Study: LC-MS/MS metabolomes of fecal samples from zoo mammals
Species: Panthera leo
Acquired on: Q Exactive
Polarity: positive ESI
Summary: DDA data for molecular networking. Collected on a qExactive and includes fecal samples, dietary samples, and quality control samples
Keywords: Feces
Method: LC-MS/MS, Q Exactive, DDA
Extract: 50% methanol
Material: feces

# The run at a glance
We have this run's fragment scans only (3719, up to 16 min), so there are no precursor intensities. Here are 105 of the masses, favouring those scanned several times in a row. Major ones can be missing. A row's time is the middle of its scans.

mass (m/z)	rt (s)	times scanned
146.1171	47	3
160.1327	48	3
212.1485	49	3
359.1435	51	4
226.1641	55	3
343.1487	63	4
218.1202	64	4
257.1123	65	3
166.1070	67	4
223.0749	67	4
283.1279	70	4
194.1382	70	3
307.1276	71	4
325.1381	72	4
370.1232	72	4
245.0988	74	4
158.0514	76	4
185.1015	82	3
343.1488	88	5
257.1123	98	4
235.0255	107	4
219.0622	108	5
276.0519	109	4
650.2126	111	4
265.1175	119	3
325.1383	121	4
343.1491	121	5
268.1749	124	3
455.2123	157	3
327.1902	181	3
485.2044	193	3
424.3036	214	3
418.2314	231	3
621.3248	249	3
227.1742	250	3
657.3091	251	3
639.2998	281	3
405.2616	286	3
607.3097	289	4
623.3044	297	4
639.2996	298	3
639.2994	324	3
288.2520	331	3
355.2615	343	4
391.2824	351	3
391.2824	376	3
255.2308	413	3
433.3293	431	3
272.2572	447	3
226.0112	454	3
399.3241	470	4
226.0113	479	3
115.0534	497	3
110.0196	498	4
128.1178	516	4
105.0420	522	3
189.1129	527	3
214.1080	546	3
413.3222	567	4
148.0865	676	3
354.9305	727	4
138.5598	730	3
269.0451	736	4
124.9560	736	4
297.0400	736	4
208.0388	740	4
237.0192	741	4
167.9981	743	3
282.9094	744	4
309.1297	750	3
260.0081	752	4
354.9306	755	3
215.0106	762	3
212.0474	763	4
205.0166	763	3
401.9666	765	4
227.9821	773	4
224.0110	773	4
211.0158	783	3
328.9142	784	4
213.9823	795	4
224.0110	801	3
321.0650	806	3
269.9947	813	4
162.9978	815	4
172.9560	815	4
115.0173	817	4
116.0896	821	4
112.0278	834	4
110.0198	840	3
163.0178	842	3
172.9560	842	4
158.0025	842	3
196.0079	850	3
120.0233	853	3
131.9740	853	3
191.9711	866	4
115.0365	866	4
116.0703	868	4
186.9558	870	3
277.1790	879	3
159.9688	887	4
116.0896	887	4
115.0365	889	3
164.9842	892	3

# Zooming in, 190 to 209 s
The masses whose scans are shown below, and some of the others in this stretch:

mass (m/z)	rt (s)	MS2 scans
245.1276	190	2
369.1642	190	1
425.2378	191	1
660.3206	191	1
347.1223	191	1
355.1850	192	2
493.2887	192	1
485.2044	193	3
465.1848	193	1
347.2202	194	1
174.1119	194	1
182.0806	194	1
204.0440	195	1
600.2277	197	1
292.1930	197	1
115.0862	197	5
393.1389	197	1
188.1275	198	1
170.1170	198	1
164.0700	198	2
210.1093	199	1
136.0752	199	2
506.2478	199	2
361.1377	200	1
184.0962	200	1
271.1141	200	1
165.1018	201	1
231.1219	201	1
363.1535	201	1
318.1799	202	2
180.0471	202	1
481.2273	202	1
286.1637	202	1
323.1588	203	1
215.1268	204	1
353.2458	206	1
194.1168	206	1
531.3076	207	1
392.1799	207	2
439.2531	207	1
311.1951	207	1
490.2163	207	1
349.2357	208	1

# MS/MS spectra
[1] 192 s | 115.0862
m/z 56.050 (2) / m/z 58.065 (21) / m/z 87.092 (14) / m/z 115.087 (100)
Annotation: [M+H]+ of C5H10N2O; best candidate, uncertain: 1,3-Dimethyl-2-imidazolidinone, CN1CCN(C)C1=O.
Chance of each structure for C5H10N2O [M+H]+: 1,3-Dimethyl-2-imidazolidinone, CN1CCN(C)C1=O: 68%; 1-methylpiperazin-2-one, CN1CCNCC1=O: 7%; not listed: 25%
Assigned peaks: m/z 56.050 C3H6N+; m/z 58.065 C3H8N+; m/z 87.092 C4H11N2+; m/z 115.087 precursor

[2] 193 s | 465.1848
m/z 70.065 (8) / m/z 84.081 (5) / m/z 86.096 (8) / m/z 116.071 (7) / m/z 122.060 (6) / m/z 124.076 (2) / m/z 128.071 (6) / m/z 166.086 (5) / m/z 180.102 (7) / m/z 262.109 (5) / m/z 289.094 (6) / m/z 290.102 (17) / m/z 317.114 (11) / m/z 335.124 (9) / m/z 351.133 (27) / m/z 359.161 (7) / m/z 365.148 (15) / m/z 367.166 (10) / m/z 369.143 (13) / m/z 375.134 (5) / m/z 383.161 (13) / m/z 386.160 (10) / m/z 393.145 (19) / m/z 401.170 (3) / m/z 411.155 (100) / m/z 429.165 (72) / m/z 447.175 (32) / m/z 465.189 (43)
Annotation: Best ion formula, uncertain: C22H29N2O9+.
Assigned peaks: m/z 70.065 C4H8N+; m/z 84.081 C5H10N+; m/z 86.096 C5H12N+; m/z 116.071 C5H10NO2+; m/z 122.060 C7H8NO+; m/z 128.071 C6H10NO2+; m/z 166.086 C9H12NO2+; m/z 180.102 C10H14NO2+; m/z 290.102 C15H16NO5+; m/z 317.114 C16H17N2O5+; m/z 335.124 C16H19N2O6+; m/z 351.133 C20H19N2O4+; m/z 359.161 C19H23N2O5+; m/z 365.148 C21H21N2O4+; m/z 367.166 C21H23N2O4+; m/z 369.143 C20H21N2O5+; m/z 375.134 C22H19N2O4+; m/z 383.161 C21H23N2O5+; m/z 386.160 C21H24NO6+; m/z 393.145 C22H21N2O5+; m/z 411.155 C22H23N2O6+; m/z 429.165 C22H25N2O7+; m/z 447.175 C22H27N2O8+; m/z 465.189 precursor

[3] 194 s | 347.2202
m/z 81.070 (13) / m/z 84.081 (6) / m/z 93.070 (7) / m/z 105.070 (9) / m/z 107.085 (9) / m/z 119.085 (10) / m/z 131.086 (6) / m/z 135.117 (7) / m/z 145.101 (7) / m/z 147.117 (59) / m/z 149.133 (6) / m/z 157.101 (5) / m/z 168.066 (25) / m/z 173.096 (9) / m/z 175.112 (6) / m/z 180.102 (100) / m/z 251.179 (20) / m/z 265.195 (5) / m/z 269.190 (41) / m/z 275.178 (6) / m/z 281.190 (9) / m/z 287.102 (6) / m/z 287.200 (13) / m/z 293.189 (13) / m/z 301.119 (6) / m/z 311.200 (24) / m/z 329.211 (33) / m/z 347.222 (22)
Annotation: Ion formula C21H31O4+; adduct and structure open. Class: Steroids and steroid derivatives.
Chance of each structure for C21H30O4 [M+H]+: CC(=O)C1(O)CCC2C3C(=O)C=C4CC(O)CCC4(C)C3CCC21C: 5%; CC(=O)C1CCC2C3=CC(=O)C4CC(O)C(O)CC4(C)C3CCC12C: 5%; not listed: 90%
Assigned peaks: m/z 81.070 C6H9+; m/z 93.070 C7H9+; m/z 105.070 C8H9+; m/z 107.085 C8H11+; m/z 119.085 C9H11+; m/z 131.086 C10H11+; m/z 135.117 C10H15+; m/z 145.101 C11H13+; m/z 147.117 C11H15+; m/z 149.133 C11H17+; m/z 157.101 C12H13+; m/z 173.096 C12H13O+; m/z 175.112 C12H15O+; m/z 251.179 C19H23+; m/z 265.195 C20H25+; m/z 269.190 C19H25O+; m/z 281.190 C20H25O+; m/z 287.200 C19H27O2+; m/z 293.189 C21H25O+; m/z 311.200 C21H27O2+; m/z 329.211 C21H29O3+; m/z 347.222 precursor

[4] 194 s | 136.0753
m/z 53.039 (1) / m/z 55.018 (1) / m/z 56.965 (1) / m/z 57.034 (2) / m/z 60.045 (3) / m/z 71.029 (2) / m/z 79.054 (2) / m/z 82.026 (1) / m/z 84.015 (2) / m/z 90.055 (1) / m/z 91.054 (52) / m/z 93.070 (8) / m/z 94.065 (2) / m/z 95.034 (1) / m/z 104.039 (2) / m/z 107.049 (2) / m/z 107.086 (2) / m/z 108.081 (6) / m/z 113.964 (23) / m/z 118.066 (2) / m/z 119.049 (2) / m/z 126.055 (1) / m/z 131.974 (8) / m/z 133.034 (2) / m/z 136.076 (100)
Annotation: Ion formula C8H10NO+; adduct and structure open. This scan alone may not settle the call.
Assigned peaks: m/z 60.045 C2H6NO+; m/z 91.054 C7H7+; m/z 93.070 C7H9+; m/z 108.081 C7H10N+; m/z 136.076 precursor

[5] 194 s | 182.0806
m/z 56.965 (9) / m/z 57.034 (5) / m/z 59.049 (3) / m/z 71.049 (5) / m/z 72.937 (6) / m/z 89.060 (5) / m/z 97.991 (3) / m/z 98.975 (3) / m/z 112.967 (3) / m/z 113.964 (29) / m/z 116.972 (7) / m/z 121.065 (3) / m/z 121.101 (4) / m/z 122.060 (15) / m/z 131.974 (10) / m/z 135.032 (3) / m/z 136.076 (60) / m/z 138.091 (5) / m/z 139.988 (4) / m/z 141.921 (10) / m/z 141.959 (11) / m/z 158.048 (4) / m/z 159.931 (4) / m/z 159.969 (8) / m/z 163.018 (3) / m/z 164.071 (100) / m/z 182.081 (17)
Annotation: Best ion formula, uncertain: C9H12NO3+.
Assigned peaks: m/z 57.034 C3H5O+; m/z 71.049 C4H7O+; m/z 89.060 C4H9O2+; m/z 122.060 C7H8NO+; m/z 136.076 C8H10NO+; m/z 138.091 C8H12NO+; m/z 164.071 C9H10NO2+; m/z 182.081 precursor

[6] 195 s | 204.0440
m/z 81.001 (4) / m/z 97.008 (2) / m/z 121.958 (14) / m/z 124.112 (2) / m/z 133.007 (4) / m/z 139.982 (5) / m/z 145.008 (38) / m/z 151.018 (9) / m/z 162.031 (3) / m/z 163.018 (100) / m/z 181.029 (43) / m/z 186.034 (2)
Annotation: Ion formula C14H6NO+; adduct and structure open. May be an in-source fragment.

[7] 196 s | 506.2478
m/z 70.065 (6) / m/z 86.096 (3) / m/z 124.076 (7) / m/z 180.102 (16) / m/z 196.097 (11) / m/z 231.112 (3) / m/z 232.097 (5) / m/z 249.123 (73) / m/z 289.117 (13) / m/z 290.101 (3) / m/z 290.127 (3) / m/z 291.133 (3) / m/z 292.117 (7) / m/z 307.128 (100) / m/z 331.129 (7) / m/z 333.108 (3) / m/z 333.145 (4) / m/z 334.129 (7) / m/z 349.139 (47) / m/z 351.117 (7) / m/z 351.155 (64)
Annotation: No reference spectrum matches. Candidate ion formulas, none certain: C25H36N3O8+ 0.47. By mass alone: 124.076 C7H10NO+, 70.065 C4H8N+.

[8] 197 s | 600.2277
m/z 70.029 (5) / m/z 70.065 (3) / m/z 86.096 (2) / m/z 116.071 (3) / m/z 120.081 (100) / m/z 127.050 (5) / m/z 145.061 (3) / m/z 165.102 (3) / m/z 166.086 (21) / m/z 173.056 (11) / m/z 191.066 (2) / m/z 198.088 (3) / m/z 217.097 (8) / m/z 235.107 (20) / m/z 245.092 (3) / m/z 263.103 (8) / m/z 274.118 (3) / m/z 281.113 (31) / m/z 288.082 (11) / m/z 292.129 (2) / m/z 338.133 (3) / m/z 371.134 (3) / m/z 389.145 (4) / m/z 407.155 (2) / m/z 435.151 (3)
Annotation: Ion C28H34N5O10+, likely [M+H]+ of C28H33N5O10; structure open. Class: Polypeptides.
Chance of each structure for C28H33N5O10 [M+H]+: NC(Cc1ccccc1)C(=O)NC(CC(=O)O)C(=O)NCC(=O)NC(CC(=O)O)C(=O)NC(Cc1ccccc1)C(=O)O (in silico): 20%; not listed: 80%
Assigned peaks: m/z 70.029 C3H4NO+; m/z 120.081 C8H10N+; m/z 127.050 C5H7N2O2+; m/z 166.086 C9H12NO2+; m/z 173.056 C6H9N2O4+; m/z 217.097 C12H13N2O2+; m/z 235.107 C12H15N2O3+; m/z 263.103 C13H15N2O4+; m/z 281.113 C13H17N2O5+; m/z 288.082 C10H14N3O7+

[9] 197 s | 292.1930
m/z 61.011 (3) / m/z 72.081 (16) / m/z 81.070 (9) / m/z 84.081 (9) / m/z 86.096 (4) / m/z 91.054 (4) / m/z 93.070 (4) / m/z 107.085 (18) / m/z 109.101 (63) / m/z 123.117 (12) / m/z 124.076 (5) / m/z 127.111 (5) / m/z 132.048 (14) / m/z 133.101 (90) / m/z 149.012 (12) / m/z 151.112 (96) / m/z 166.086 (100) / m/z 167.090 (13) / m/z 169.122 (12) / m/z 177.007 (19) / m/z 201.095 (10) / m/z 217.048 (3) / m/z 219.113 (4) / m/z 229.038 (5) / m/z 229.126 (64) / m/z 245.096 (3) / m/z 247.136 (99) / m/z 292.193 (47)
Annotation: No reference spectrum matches. No confident formula. Losses from the precursor: C2H7N to 247.136. By mass alone: 84.081 C5H10N+, 81.070 C6H9+, 72.081 C4H10N+.

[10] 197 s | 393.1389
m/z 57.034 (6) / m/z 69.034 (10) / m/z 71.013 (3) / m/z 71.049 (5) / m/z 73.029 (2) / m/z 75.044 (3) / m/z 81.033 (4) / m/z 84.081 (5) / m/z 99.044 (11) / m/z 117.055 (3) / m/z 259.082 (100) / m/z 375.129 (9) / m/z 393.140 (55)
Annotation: Ion C17H21N4O7+, likely [M+H]+ of C17H20N4O7; structure open. Class: Pteridines and derivatives.
Chance of each structure for C17H20N4O7 [M+H]+: Cc1cc2nc3c(=O)[nH]c(=O)nc-3n(CC(O)C(O)C(O)CO)c2cc1CO: 19%; Riboflavol, Cc1cc2nc3c(=O)n(O)c(=O)nc-3n(CC(O)C(O)C(O)CO)c2cc1C: 16%; Cc1cc2c(nc3c(=O)[nH]c(=O)nc-3n2CC(O)C(O)C(O)CO)c(O)c1C (in silico): 9%; Cc1cc2c(cc1C)[n+]([O-])c1c(=O)[nH]c(=O)nc-1n2CC(O)C(O)C(O)CO: 5%; Cc1cc2nc3c(=O)[nH]c(=O)nc-3n(CC(O)C(O)C(O)CO)c2c(O)c1C (in silico): 4%; not listed: 47%
Assigned peaks: m/z 57.034 C3H5O+; m/z 69.034 C4H5O+; m/z 71.049 C4H7O+; m/z 81.033 C5H5O+; m/z 84.081 C5H10N+; m/z 99.044 C5H7O2+; m/z 259.082 C12H11N4O3+; m/z 375.129 C17H19N4O6+; m/z 393.140 precursor

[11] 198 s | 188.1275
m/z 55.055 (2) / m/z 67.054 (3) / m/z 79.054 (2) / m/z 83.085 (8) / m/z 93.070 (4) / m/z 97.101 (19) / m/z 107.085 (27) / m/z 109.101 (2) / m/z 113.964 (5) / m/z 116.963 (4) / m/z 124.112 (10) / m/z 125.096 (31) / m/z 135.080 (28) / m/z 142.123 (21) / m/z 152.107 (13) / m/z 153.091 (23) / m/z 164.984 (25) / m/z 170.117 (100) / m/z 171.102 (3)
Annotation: [M+H]+ of C9H17NO3; best candidate, uncertain: 9-amino-9-oxononanoic acid, NC(=O)CCCCCCCC(=O)O. Class: Fatty Acyls.
Chance of each structure for C9H17NO3 [M+H]+: 9-amino-9-oxononanoic acid, NC(=O)CCCCCCCC(=O)O: 52%; 8-amino-7-oxononanoic acid, CC(N)C(=O)CCCCCC(=O)O: 7%; 8-amino-2-methyl-8-oxooctanoic acid, CC(CCCCCC(N)=O)C(=O)O: 5%; not listed: 36%
Assigned peaks: m/z 83.085 C6H11+; m/z 97.101 C7H13+; m/z 107.085 C8H11+; m/z 124.112 C8H14N+; m/z 125.096 C8H13O+; m/z 135.080 C9H11O+; m/z 142.123 C8H16NO+; m/z 152.107 C9H14NO+; m/z 153.091 C9H13O2+; m/z 170.117 C9H16NO2+

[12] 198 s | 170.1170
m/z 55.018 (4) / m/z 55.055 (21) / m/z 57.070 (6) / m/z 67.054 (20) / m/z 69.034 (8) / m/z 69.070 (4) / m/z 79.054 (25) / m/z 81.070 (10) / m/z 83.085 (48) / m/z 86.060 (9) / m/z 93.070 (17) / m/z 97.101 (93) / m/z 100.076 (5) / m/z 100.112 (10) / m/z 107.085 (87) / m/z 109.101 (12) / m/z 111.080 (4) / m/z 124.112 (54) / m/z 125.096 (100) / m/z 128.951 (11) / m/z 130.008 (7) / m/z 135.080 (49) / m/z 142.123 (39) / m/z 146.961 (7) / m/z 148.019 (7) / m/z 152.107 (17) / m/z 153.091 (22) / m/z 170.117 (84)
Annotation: Appears at about the same time as scan 11, and the two masses fit one molecule, C9H17NO3, as [M+H]+ there and [M+H-H2O]+ here. So this ion is probably C9H16NO2+.
Assigned peaks: m/z 55.055 C4H7+; m/z 57.070 C4H9+; m/z 67.054 C5H7+; m/z 69.034 C4H5O+; m/z 69.070 C5H9+; m/z 79.054 C6H7+; m/z 81.070 C6H9+; m/z 83.085 C6H11+; m/z 86.060 C4H8NO+; m/z 93.070 C7H9+; m/z 97.101 C7H13+; m/z 100.076 C5H10NO+; m/z 100.112 C6H14N+; m/z 107.085 C8H11+; m/z 109.101 C8H13+; m/z 111.080 C7H11O+; m/z 124.112 C8H14N+; m/z 125.096 C8H13O+; m/z 135.080 C9H11O+; m/z 142.123 C8H16NO+; m/z 152.107 C9H14NO+; m/z 153.091 C9H13O2+; m/z 170.117 precursor

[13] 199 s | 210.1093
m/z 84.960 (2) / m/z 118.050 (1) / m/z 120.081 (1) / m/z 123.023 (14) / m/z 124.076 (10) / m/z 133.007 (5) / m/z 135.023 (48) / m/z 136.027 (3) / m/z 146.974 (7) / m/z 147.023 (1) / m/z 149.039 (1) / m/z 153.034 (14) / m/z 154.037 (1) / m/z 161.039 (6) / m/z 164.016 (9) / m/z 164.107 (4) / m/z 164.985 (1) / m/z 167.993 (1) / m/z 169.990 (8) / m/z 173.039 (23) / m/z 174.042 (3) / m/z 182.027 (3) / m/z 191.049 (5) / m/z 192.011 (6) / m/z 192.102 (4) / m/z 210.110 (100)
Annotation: Appears at about the same time as scan 11, and the two masses fit one molecule, C9H17NO3, as [M+H]+ there and [M+Na]+ here. That would make the ion C9H17NNaO3+.

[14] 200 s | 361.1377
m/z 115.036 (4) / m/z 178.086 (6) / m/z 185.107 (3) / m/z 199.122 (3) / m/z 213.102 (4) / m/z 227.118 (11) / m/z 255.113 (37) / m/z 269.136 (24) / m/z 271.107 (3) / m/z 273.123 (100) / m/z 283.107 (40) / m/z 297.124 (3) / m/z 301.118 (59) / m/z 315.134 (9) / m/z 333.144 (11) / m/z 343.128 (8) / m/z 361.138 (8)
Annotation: Ion C18H21N2O6+, likely [M+H]+ of C18H20N2O6; structure open.
Chance of each structure for C18H20N2O6 [M+H]+: CC1=C(CCC(=O)O)C(=Cc2[nH]c(C=O)c(C)c2CCC(=O)O)NC1=O (in silico): 9%; Cc1c(-c2[nH]c(C=O)c(CCC(=O)O)c2C)[nH]c(C=O)c1CCC(=O)O (in silico): 3%; Cc1c(C=O)[nH]c(-c2[nH]c(C=O)c(C)c2CCC(=O)O)c1CCC(=O)O (in silico): 3%; not listed: 85%
Assigned peaks: m/z 178.086 C10H12NO2+; m/z 227.118 C14H15N2O+; m/z 255.113 C15H15N2O2+; m/z 273.123 C15H17N2O3+; m/z 283.107 C16H15N2O3+; m/z 301.118 C16H17N2O4+; m/z 315.134 C17H19N2O4+; m/z 333.144 C17H21N2O5+; m/z 343.128 C18H19N2O5+; m/z 361.138 precursor

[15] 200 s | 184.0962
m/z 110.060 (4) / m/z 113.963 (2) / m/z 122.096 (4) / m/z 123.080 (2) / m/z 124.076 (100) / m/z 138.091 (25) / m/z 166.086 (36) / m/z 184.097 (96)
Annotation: Ion C9H14NO3+, likely [M+H]+ of C9H13NO3; structure open.
Chance of each structure for C9H13NO3 [M+H]+: CC1(C)OC(=O)C2C(=O)NCCC21: 7%; O=C(O)CC12CCCN1C(=O)CC2 (in silico): 4%; not listed: 89%
Assigned peaks: m/z 110.060 C6H8NO+; m/z 122.096 C8H12N+; m/z 124.076 C7H10NO+; m/z 138.091 C8H12NO+; m/z 166.086 C9H12NO2+; m/z 184.097 precursor

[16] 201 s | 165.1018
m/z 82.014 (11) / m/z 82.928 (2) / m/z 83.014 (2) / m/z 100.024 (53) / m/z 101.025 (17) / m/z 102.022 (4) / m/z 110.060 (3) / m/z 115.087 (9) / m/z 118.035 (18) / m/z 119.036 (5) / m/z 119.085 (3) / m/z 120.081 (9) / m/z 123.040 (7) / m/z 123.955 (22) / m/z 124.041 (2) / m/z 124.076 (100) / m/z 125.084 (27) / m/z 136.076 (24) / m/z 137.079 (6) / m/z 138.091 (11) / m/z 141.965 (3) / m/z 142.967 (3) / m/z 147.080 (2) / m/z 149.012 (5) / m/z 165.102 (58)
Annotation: Best ion formula, uncertain: C9H13N2O+.
Assigned peaks: m/z 115.087 C5H11N2O+; m/z 120.081 C8H10N+; m/z 124.076 C7H10NO+; m/z 136.076 C8H10NO+; m/z 138.091 C8H12NO+; m/z 165.102 precursor

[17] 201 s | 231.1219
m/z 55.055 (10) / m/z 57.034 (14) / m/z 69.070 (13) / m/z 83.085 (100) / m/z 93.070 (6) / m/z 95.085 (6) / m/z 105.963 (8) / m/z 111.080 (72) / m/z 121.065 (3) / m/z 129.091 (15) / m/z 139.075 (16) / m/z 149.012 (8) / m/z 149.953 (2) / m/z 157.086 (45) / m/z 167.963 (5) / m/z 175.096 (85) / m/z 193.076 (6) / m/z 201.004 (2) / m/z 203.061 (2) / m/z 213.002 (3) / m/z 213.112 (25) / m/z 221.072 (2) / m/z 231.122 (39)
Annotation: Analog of Suberyl glycine (O=C(O)CCCCCCC(=O)NCC(=O)O); mass difference -0.9952, +CH -N. Formula C11H18O5, [M+H]+. The link is tentative.
Assigned peaks: m/z 55.055 C4H7+; m/z 69.070 C5H9+; m/z 83.085 C6H11+; m/z 93.070 C7H9+; m/z 95.085 C7H11+; m/z 111.080 C7H11O+; m/z 121.065 C8H9O+; m/z 129.091 C7H13O2+; m/z 139.075 C8H11O2+; m/z 157.086 C8H13O3+; m/z 175.096 C8H15O4+; m/z 213.112 C11H17O4+; m/z 231.122 precursor

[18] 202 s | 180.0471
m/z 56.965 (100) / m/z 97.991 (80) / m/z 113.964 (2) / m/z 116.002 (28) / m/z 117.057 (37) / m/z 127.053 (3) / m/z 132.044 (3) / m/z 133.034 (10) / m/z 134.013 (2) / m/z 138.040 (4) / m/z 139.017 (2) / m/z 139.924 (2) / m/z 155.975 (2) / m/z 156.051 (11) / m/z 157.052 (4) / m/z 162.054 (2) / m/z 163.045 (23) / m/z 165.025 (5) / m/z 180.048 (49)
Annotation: Best ion formula, uncertain: C9H10NOS+. The call may need more than this one scan. Some main peaks are unassigned, so the spectrum may be mixed.

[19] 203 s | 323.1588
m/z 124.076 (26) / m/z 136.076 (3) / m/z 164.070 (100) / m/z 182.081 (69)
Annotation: Best ion formula, uncertain: C16H23N2O5+.
Assigned peaks: m/z 124.076 C7H10NO+; m/z 164.070 C9H10NO2+; m/z 182.081 C9H12NO3+

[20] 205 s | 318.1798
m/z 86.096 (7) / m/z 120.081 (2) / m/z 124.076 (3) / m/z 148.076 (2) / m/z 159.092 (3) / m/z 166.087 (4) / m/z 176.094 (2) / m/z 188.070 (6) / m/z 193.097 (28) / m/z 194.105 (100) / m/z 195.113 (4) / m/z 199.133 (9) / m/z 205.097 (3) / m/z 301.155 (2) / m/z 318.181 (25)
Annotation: Best ion formula, uncertain: C17H24N3O3+.
Assigned peaks: m/z 86.096 C5H12N+; m/z 166.087 C9H12NO2+; m/z 188.070 C11H10NO2+; m/z 193.097 C10H13N2O2+; m/z 194.105 C10H14N2O2+•; m/z 199.133 C11H19O3+; m/z 318.181 precursor

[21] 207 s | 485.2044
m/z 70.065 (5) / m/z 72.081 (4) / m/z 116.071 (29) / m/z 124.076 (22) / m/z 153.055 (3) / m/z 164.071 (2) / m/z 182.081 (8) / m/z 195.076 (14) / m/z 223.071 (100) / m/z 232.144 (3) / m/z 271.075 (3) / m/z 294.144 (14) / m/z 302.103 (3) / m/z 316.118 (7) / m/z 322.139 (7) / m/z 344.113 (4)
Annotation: Best ion formula, uncertain: C21H33N4O7S+. This ion alone may not settle the call.
Assigned peaks: m/z 70.065 C4H8N+; m/z 116.071 C5H10NO2+; m/z 124.076 C7H10NO+; m/z 182.081 C9H12NO3+; m/z 195.076 C9H11N2O3+; m/z 223.071 C10H11N2O4+; m/z 294.144 C14H20N3O4+; m/z 322.139 C15H20N3O5+

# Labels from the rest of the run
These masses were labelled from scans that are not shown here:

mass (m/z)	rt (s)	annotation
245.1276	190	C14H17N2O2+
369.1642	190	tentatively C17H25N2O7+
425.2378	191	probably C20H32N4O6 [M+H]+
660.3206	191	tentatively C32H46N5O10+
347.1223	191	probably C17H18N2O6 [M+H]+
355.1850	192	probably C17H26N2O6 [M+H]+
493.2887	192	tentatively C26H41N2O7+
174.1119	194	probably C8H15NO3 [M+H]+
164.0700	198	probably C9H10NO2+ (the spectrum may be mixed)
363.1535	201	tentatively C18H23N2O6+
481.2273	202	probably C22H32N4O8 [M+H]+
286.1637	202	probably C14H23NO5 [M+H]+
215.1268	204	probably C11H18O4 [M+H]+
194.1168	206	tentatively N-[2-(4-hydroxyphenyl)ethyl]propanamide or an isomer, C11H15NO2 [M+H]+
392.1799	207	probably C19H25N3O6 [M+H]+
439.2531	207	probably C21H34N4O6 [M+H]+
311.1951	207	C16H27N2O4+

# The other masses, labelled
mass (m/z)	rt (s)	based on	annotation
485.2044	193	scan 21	tentatively C21H33N4O7S+
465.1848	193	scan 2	tentatively C22H29N2O9+
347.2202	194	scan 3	C21H31O4+
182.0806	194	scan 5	tentatively C9H12NO3+
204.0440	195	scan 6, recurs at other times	probably C14H6NO+ (perhaps background, or a peak's tail)
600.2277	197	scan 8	probably C28H33N5O10 [M+H]+
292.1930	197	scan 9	no label
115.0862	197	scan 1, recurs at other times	tentatively 1,3-Dimethyl-2-imidazolidinone, C5H10N2O [M+H]+ (perhaps background, or a peak's tail)
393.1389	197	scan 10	probably C17H20N4O7 [M+H]+
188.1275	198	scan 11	tentatively 9-amino-9-oxononanoic acid, C9H17NO3 [M+H]+
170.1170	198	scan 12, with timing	probably [M+H-H2O]+ of the molecule that gives 188.1275 (tentatively 9-amino-9-oxononanoic acid)
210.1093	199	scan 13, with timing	probably [M+Na]+ of the molecule that gives 188.1275 (tentatively 9-amino-9-oxononanoic acid)
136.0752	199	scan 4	probably C8H10NO+
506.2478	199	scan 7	no label
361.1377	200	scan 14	probably C18H20N2O6 [M+H]+
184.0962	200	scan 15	probably C9H13NO3 [M+H]+
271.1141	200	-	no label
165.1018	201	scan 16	tentatively C9H13N2O+
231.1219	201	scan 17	probably C11H18O5 [M+H]+
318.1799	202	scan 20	tentatively C17H24N3O3+
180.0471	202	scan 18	tentatively C9H10NOS+ (the spectrum may be mixed)
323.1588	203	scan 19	tentatively C16H23N2O5+
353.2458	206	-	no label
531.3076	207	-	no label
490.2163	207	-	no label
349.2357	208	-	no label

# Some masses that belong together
- At 198 s, 3 masses probably come from one molecule, tentatively 9-amino-9-oxononanoic acid (C9H17NO3): 188.1275 [M+H]+, 210.1093 [M+Na]+ and 170.1170 [M+H-H2O]+.